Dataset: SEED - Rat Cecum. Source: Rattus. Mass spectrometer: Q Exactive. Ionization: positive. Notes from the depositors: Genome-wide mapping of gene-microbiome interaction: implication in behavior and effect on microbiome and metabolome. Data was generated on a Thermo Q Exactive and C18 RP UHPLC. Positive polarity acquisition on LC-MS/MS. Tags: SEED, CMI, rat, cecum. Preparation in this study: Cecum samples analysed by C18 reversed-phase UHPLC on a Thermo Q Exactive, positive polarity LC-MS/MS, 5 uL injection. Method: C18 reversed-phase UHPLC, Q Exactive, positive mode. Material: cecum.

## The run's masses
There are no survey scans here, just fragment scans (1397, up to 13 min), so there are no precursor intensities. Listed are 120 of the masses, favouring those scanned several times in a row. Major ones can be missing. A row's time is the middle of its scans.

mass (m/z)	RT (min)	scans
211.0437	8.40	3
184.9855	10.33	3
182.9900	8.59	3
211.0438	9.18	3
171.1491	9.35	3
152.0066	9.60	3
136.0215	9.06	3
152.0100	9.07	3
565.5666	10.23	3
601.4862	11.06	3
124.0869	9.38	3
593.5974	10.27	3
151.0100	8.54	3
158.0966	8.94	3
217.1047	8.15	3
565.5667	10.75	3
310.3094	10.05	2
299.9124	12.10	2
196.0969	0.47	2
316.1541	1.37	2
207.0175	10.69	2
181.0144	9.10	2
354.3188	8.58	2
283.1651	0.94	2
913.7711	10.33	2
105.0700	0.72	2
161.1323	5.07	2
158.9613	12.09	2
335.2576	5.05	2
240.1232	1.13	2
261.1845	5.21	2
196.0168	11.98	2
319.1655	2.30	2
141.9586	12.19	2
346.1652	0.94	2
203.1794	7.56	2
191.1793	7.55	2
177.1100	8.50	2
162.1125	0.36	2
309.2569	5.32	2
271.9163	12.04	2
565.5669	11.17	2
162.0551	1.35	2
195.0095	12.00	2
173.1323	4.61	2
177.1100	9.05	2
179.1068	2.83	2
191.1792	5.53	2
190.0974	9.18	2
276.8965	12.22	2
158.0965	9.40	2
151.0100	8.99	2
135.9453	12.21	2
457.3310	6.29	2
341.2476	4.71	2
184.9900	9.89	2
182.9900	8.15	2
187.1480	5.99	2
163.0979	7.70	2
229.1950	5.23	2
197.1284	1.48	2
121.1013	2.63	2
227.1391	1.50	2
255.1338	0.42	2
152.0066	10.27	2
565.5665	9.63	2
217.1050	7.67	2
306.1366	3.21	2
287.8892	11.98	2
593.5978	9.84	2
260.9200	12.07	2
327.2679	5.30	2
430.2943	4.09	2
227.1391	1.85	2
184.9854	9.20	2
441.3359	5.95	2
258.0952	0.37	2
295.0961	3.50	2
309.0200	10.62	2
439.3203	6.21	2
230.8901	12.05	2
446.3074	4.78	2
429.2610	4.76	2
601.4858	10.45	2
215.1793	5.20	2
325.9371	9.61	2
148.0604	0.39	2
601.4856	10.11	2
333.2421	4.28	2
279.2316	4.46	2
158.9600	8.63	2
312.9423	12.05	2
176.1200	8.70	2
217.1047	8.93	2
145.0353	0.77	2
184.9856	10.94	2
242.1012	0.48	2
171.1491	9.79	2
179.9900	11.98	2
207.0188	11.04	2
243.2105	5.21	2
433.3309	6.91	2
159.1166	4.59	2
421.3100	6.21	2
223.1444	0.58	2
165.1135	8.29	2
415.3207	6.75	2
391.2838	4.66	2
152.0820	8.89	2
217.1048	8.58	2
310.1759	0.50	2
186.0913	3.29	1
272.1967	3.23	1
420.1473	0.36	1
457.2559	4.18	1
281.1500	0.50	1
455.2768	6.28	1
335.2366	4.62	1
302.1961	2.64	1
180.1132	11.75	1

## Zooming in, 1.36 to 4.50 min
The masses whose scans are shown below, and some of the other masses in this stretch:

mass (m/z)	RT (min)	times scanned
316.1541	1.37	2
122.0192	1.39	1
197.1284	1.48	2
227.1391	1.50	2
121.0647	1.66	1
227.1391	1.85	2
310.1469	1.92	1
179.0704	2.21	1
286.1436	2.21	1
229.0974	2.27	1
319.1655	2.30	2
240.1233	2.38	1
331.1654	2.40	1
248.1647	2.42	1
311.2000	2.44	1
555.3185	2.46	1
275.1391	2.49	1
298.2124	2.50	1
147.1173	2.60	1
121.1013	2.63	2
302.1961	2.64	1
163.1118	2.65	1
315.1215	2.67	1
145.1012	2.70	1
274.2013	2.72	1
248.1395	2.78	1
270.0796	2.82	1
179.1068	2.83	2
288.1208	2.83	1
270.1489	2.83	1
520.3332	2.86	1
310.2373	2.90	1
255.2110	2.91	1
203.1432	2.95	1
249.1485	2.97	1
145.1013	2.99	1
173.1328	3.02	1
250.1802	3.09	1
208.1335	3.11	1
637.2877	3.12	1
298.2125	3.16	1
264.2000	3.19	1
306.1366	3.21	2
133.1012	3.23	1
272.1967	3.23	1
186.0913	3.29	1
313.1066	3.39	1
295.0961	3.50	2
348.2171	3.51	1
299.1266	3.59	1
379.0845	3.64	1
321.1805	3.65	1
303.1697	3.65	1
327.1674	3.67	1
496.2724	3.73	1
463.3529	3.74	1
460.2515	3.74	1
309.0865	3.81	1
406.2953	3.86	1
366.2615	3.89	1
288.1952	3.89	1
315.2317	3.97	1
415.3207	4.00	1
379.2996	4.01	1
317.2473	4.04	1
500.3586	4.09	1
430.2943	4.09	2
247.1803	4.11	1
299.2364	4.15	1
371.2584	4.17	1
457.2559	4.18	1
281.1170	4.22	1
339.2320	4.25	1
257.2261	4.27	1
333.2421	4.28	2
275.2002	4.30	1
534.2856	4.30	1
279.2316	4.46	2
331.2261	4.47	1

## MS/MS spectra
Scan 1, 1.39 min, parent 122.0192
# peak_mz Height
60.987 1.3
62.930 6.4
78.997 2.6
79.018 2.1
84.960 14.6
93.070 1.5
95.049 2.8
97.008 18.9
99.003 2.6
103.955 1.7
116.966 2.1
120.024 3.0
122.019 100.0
Unassigned.

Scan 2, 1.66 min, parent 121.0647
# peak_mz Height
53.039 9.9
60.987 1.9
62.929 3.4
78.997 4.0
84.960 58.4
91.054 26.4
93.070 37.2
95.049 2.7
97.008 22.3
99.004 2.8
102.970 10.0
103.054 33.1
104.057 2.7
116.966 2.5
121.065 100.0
The ion is C8H9O+. A better scan would help confirm this. Confidence 0.94.

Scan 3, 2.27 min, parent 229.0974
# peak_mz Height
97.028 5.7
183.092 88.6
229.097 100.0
Ion C13H13N2O2+, likely [M+H]+ of C13H12N2O2; structure open. A better scan would help confirm this. Confidence 0.77.

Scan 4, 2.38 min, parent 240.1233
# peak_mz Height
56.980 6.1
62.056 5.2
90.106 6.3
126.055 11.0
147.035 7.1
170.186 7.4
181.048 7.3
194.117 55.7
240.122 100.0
Best ion formula, uncertain: C12H18NO4+. Confidence 0.80. Likely class: Carboxylic acids and derivatives.
Candidates for C12H17NO4 [M+H]+, with the chance of each:
- CCC(C(=O)O)N1C(=O)C2CCCCC2C1=O, p=16%
- something else, p=84%

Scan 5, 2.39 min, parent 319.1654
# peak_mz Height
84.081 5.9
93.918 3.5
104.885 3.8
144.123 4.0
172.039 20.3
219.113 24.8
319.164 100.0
Fragments: 219.113 C12H15N2O2+, 172.039 C10H6NO2+, 84.081 C5H10N+. Ion C17H23N2O4+, likely [M+H]+ of C17H22N2O4; structure open. Confidence 0.74.

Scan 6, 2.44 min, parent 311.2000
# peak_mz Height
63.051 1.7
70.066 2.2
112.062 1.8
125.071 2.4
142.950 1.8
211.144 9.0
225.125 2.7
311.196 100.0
Low-mass fragments fit 70.066 C4H8N+. Possible markers: 70.066 (proline immonium).

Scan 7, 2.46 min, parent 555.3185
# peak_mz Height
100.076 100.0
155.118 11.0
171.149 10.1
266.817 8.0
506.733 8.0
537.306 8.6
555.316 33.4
Candidate ion formulas, none certain: C30H43N4O6+, score 0.09. Low-mass fragments fit 171.149 C9H19N2O+, 155.118 C8H15N2O+, 100.076 C5H10NO+.

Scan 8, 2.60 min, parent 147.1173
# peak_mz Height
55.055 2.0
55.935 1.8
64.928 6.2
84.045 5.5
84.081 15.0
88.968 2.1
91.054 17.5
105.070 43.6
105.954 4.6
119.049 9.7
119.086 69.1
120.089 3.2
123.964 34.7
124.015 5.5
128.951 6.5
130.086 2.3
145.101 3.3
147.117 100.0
Mass differences fit C2H4 to 119.086, C3H6 to 105.070, C4H8 to 91.054. Low-mass fragments fit 119.086 C9H11+, 105.070 C8H9+, 91.054 C7H7+. Possible markers: 91.054 (benzyl or tropylium).

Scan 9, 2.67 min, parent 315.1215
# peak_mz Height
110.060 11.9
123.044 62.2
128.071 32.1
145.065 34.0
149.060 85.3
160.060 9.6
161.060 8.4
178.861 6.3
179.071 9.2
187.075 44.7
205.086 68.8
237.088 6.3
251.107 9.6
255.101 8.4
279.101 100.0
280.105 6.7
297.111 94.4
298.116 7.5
Ion C18H19O5+, likely [M+H]+ of C18H18O5; structure open. Confidence 0.78.
Candidates for C18H18O5 [M+H]+, with the chance of each:
- 4-Hydroxyenterolactone, O=C1OCC(Cc2cccc(O)c2)C1Cc1ccc(O)c(O)c1, p=14%
- 4'-Hydroxyenterolactone, O=C1OCC(Cc2ccc(O)c(O)c2)C1Cc1cccc(O)c1, p=11%
- 5-Hydroxyenterolactone, O=C1OCC(Cc2cccc(O)c2)C1Cc1cc(O)cc(O)c1, p=5%
- 2'-Hydroxyenterolactone, O=C1OCC(Cc2cccc(O)c2O)C1Cc1cccc(O)c1, p=5%
- 2-Hydroxyenterolactone, O=C1OCC(Cc2cccc(O)c2)C1Cc1cccc(O)c1O, p=4%
- something else, p=61%

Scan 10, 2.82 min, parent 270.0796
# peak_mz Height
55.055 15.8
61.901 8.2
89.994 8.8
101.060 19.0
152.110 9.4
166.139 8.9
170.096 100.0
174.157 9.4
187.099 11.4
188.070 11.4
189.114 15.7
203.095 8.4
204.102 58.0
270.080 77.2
Candidate ion formulas, none certain: C12H16NO4S+, score 0.84. If right, neutral C12H15NO4S, [M+H]+. Under C12H16NO4S+: assigned ions: 204.102 C12H14NO2+, 170.096 C12H12N+, 101.060 C5H9O2+.

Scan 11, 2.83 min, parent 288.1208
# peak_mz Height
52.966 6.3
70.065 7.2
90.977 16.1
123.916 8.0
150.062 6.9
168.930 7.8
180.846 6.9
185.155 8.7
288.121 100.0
Best ion formula, uncertain: C14H19NNaO4+. A better scan would help confirm this.

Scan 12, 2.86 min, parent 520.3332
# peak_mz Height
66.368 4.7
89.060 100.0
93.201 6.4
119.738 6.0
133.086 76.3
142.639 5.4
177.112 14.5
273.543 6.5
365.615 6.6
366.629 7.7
Fragment formulas: 133.086 C6H13O3+, 89.060 C4H9O2+. Best structure, with high confidence: undecaethylene glycol, OCCOCCOCCOCCOCCOCCOCCOCCOCCOCCOCCO (C22H46O12, [M+NH4]+). Confidence 0.96. Likely class: Organooxygen compounds.
Candidates for C22H46O12 [M+NH4]+, with the chance of each:
- undecaethylene glycol, OCCOCCOCCOCCOCCOCCOCCOCCOCCOCCOCCO, p=96%
- something else, p=4%

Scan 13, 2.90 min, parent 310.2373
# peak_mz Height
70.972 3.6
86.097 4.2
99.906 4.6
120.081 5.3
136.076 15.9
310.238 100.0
Assigned product ions: 136.076 C8H10NO+, 120.081 C8H10N+. Ion C18H32NO3+, likely [M+H]+ of C18H31NO3; structure open. Confidence 0.73.
Candidates for C18H31NO3 [M+H]+, with the chance of each:
- 4-[2-(2-hexoxyethoxy)ethoxy]-N,N-dimethylaniline, CCCCCCOCCOCCOc1ccc(N(C)C)cc1, p=6%
- 3-[2-(2-hexoxyethoxy)ethoxy]-N,N-dimethylaniline, CCCCCCOCCOCCOc1cccc(N(C)C)c1, p=5%
- 1-(2-amino-5-methylphenyl)-1,2-dibutoxypropan-1-ol, CCCCOC(C)C(O)(OCCCC)c1cc(C)ccc1N, p=4%
- 2-[2-(2-hexoxyethoxy)ethoxy]-N,N-dimethylaniline, CCCCCCOCCOCCOc1ccccc1N(C)C, p=4%
- something else, p=81%

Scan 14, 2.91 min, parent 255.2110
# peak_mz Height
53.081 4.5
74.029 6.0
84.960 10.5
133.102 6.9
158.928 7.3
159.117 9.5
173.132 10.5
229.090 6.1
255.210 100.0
The ion is C19H27+. A better scan would help confirm this.

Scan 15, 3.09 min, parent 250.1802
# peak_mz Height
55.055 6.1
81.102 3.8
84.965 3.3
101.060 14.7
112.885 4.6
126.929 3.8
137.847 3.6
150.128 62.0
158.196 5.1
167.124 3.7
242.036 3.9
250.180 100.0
The ion is C15H24NO2+. A better scan would help confirm this. Confidence 0.97.

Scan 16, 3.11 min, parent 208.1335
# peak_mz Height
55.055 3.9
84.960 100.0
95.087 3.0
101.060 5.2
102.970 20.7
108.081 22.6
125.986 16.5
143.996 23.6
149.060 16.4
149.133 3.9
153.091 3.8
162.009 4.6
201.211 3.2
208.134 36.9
The ion is C12H18NO2+. A better scan would help confirm this. Much of the strong signal is not assigned to this ion.

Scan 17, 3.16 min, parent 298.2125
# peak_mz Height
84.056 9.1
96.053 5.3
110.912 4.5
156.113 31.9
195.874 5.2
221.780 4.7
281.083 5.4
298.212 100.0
Candidate ion formulas, none certain: C15H28N3O3+, score 0.12. Low-mass fragments fit 156.113 C7H14N3O+, 84.056 C3H6N3+.

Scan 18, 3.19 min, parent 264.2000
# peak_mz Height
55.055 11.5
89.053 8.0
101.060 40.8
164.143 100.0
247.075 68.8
Low-mass fragments fit 55.055 C4H7+.

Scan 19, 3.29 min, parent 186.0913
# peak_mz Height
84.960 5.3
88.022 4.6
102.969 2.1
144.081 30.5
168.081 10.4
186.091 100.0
Assigned product ions: 168.081 C12H10N+, 144.081 C10H10N+. Ion C12H12NO+, likely [M+H]+ of C12H11NO; structure open. Confidence 0.88.
Candidates for C12H11NO [M+H]+, with the chance of each:
- N-acetyl-2-naphthylamine, CC(=O)Nc1ccc2ccccc2c1, p=6%
- N-naphthalen-1-ylacetamide, CC(=O)Nc1cccc2ccccc12, p=5%
- something else, p=89%

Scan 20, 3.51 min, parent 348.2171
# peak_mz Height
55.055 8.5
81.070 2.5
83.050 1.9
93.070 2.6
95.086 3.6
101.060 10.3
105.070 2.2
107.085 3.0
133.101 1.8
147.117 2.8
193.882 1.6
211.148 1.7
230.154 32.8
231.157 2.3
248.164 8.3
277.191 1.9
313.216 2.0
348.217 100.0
Best ion formula, uncertain: C20H30NO4+. Confidence 0.89.
Candidates for C20H30NO4 [M]+, with the chance of each:
- O=C(O)CCCCCCCC=Cc1cccc[n+]1CCCCC(=O)O (in silico), p=13%
- O=C(O)CCCCCCCC=Cc1ccc[n+](CCCCC(=O)O)c1 (in silico), p=4%
- something else, p=83%

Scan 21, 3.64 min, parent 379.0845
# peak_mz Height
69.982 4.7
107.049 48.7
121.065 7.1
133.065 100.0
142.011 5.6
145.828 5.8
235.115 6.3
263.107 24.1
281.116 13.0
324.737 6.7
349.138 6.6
Fragment formulas: 133.065 C9H9O+, 107.049 C7H7O+. [M+H]+ of C18H18O7S; a weak lead is Enterolactone 3''-sulfate, O=C1OCC(Cc2cccc(OS(=O)(=O)O)c2)C1Cc1cccc(O)c1 or something close to it. Confidence 0.52.

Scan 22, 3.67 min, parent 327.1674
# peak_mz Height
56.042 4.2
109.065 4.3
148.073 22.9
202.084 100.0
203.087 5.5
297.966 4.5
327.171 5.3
Assigned product ions: 202.084 C10H13NNaO2+, 148.073 C7H11NNaO+. Best ion formula, uncertain: C17H24N2NaO3+. Confidence 0.69.

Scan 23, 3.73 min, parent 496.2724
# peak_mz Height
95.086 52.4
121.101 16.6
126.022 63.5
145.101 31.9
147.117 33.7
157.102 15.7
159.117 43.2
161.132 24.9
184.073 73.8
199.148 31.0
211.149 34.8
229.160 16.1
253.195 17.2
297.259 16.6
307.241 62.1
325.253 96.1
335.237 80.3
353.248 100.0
Candidate ion formulas, none certain: C26H42NO6S+, score 0.82. Under C26H42NO6S+: fragment formulas: 353.248 C24H33O2+, 335.237 C24H31O+, 325.253 C23H33O+, 126.022 C2H8NO3S+.

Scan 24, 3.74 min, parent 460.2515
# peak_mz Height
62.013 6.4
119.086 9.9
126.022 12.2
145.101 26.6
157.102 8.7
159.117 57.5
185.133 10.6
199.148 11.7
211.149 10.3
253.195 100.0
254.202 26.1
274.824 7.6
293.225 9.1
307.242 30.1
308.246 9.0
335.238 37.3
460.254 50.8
Peaks explained: 307.242 C23H31+, 253.195 C19H25+, 199.148 C15H19+, 159.117 C12H15+, 145.101 C11H13+, 126.022 C2H8NO3S+. Best ion formula, uncertain: C26H38NO4S+. Confidence 0.69.
Candidates for C26H41NO6S [M+H-2H2O]+, with the chance of each:
- CC(C=CC(=O)NCCS(=O)(=O)O)C1CCC2C3C(O)C=C4CC(O)CCC4(C)C3CCC12C (in silico), p=10%
- something else, p=90%

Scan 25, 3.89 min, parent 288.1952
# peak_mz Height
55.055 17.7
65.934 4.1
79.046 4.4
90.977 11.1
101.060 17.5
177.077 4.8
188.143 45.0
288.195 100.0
Best ion formula, uncertain: C18H26NO2+. A better scan would help confirm this. Confidence 0.75.

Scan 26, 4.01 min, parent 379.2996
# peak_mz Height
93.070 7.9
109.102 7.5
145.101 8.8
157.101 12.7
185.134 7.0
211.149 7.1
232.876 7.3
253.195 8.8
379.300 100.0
Fragment formulas: 253.195 C19H25+, 157.101 C12H13+, 145.101 C11H13+, 93.070 C7H9+. Best ion formula, uncertain: C27H39O+. Confidence 0.68. Likely class: Steroids and steroid derivatives.

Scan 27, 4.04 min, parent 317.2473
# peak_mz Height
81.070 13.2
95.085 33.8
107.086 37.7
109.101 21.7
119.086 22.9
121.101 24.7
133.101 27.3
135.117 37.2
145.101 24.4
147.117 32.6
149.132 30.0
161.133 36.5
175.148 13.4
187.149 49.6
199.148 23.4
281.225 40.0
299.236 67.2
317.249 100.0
Assigned product ions: 299.236 C21H31O+, 187.149 C14H19+, 107.086 C8H11+. Ion C21H33O2+, likely [M+H]+ of C21H32O2; structure open. Confidence 0.81. Likely class: Steroids and steroid derivatives.
Candidates, with the chance of each:
- CC(=O)C1=CCC2C3CCC4CC(O)CCC4(C)C3CCC12C as [M+H]+, p=23%
- CC(=O)C1(O)CCC2C3CCC4CC(O)CCC4(C)C3CCC21C as [M+H-H2O]+, p=5%
- 3alpha,12alpha-Dihydroxy-5beta-pregnan-20-one, CC(=O)C1CCC2C3CCC4CC(O)CCC4(C)C3CC(O)C12C as [M+H-H2O]+, p=3%
- something else, p=69%

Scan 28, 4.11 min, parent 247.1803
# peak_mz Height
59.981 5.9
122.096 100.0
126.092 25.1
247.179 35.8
Ion C15H23N2O+, likely [M+H]+ of C15H22N2O; structure open. Confidence 0.86.

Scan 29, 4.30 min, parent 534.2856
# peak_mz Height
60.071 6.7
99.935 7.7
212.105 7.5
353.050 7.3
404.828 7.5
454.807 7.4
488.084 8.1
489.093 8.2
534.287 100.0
The ion is C27H45NNaO6S+. Another ion of the same compound would help confirm this.

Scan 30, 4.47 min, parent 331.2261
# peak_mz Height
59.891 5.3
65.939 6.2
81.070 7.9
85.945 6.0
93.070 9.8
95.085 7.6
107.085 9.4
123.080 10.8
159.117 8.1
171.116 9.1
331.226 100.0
Assigned product ions: 171.116 C13H15+, 159.117 C12H15+, 123.080 C8H11O+, 107.085 C8H11+, 93.070 C7H9+, 81.070 C6H9+. Tentatively 21-hydroxyprogesterone64-85-7, CC12CCC(=O)C=C1CCC1C2CCC2(C)C(C(=O)CO)CCC12 (C21H30O3, [M+H]+). Confidence 0.55. Likely class: Steroids and steroid derivatives.
Candidates for C21H30O3 [M+H]+, with the chance of each:
- 21-hydroxyprogesterone64-85-7, CC12CCC(=O)C=C1CCC1C2CCC2(C)C(C(=O)CO)CCC12, p=55%
- Bezisterim, C#CC1(O)CCC2C3C(O)C=C4CC(O)CCC4(C)C3CCC21C, p=11%
- Trestolone acetate, CC(=O)OC1CCC2C3C(C)CC4=CC(=O)CCC4C3CCC12C, p=8%
- CC(=O)C12OC1CC1C3CCC4CC(=O)CCC4(C)C3CCC12C, p=5%
- something else, p=21%

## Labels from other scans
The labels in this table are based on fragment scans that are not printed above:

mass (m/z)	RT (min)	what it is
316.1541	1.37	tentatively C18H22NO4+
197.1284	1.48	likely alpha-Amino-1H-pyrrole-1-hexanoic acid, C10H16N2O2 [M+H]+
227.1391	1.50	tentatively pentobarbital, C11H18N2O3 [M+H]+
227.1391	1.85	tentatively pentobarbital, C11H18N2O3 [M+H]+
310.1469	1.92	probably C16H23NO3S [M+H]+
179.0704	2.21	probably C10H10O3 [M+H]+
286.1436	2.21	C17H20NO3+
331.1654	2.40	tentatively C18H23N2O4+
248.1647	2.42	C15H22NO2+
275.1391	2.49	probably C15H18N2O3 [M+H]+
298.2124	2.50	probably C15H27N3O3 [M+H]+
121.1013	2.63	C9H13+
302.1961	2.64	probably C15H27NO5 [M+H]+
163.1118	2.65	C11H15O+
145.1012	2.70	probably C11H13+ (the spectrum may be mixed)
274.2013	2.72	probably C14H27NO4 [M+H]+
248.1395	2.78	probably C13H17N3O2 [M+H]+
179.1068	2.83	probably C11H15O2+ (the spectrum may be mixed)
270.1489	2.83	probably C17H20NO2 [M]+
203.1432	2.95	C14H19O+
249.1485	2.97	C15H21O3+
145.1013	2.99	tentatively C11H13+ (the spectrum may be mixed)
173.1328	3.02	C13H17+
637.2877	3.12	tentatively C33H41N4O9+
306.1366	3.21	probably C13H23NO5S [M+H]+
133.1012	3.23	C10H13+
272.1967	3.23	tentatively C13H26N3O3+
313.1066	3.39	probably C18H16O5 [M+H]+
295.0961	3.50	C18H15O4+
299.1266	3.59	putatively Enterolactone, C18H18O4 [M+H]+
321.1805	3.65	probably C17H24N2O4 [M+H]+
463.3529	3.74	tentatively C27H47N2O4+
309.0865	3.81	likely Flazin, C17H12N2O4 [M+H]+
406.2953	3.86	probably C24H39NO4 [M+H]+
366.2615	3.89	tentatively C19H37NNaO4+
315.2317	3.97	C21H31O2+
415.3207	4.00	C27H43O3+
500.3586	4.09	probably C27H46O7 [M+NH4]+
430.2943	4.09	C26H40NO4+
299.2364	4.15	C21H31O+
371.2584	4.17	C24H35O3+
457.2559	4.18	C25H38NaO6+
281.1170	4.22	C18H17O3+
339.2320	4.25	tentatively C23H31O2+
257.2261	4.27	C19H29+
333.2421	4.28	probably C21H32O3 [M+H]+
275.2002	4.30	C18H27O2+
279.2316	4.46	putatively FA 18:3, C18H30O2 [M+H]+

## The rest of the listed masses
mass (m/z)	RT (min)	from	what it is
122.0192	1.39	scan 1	unassigned
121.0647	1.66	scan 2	probably C8H9O+
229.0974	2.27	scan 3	probably C13H12N2O2 [M+H]+
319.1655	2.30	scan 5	probably C17H22N2O4 [M+H]+
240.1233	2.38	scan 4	tentatively C12H18NO4+
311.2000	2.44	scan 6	unassigned
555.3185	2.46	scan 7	unassigned
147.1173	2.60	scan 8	unassigned
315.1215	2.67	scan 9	probably C18H18O5 [M+H]+
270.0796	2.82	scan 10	unassigned
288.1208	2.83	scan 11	tentatively C14H19NNaO4+
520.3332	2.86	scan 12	undecaethylene glycol, C22H46O12 [M+NH4]+, usually a lab contaminant
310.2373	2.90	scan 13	probably C18H31NO3 [M+H]+
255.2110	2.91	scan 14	probably C19H27+
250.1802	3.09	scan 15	probably C15H24NO2+
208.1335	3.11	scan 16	probably C12H18NO2+ (the spectrum may be mixed)
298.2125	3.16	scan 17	unassigned
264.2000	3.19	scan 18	unassigned
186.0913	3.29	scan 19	probably C12H11NO [M+H]+
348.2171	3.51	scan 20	tentatively C20H30NO4+
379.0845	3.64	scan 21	tentatively Enterolactone 3''-sulfate or an isomer, C18H18O7S [M+H]+
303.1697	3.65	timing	probably [M+H-H2O]+ of the molecule that gives 321.1805 (C17H24N2O4)
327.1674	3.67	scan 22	tentatively C17H24N2NaO3+
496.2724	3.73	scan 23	unassigned
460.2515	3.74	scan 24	tentatively C26H38NO4S+
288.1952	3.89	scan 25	tentatively C18H26NO2+
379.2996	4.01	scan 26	tentatively C27H39O+
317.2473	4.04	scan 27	probably C21H32O2 [M+H]+
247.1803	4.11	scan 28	probably C15H22N2O [M+H]+
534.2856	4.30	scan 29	probably C27H45NNaO6S+
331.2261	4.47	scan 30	tentatively 21-hydroxyprogesterone64-85-7, C21H30O3 [M+H]+

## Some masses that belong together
- At 3.65 min, 2 masses probably come from one molecule, C17H24N2O4: 321.1805 [M+H]+ and 303.1697 [M+H-H2O]+.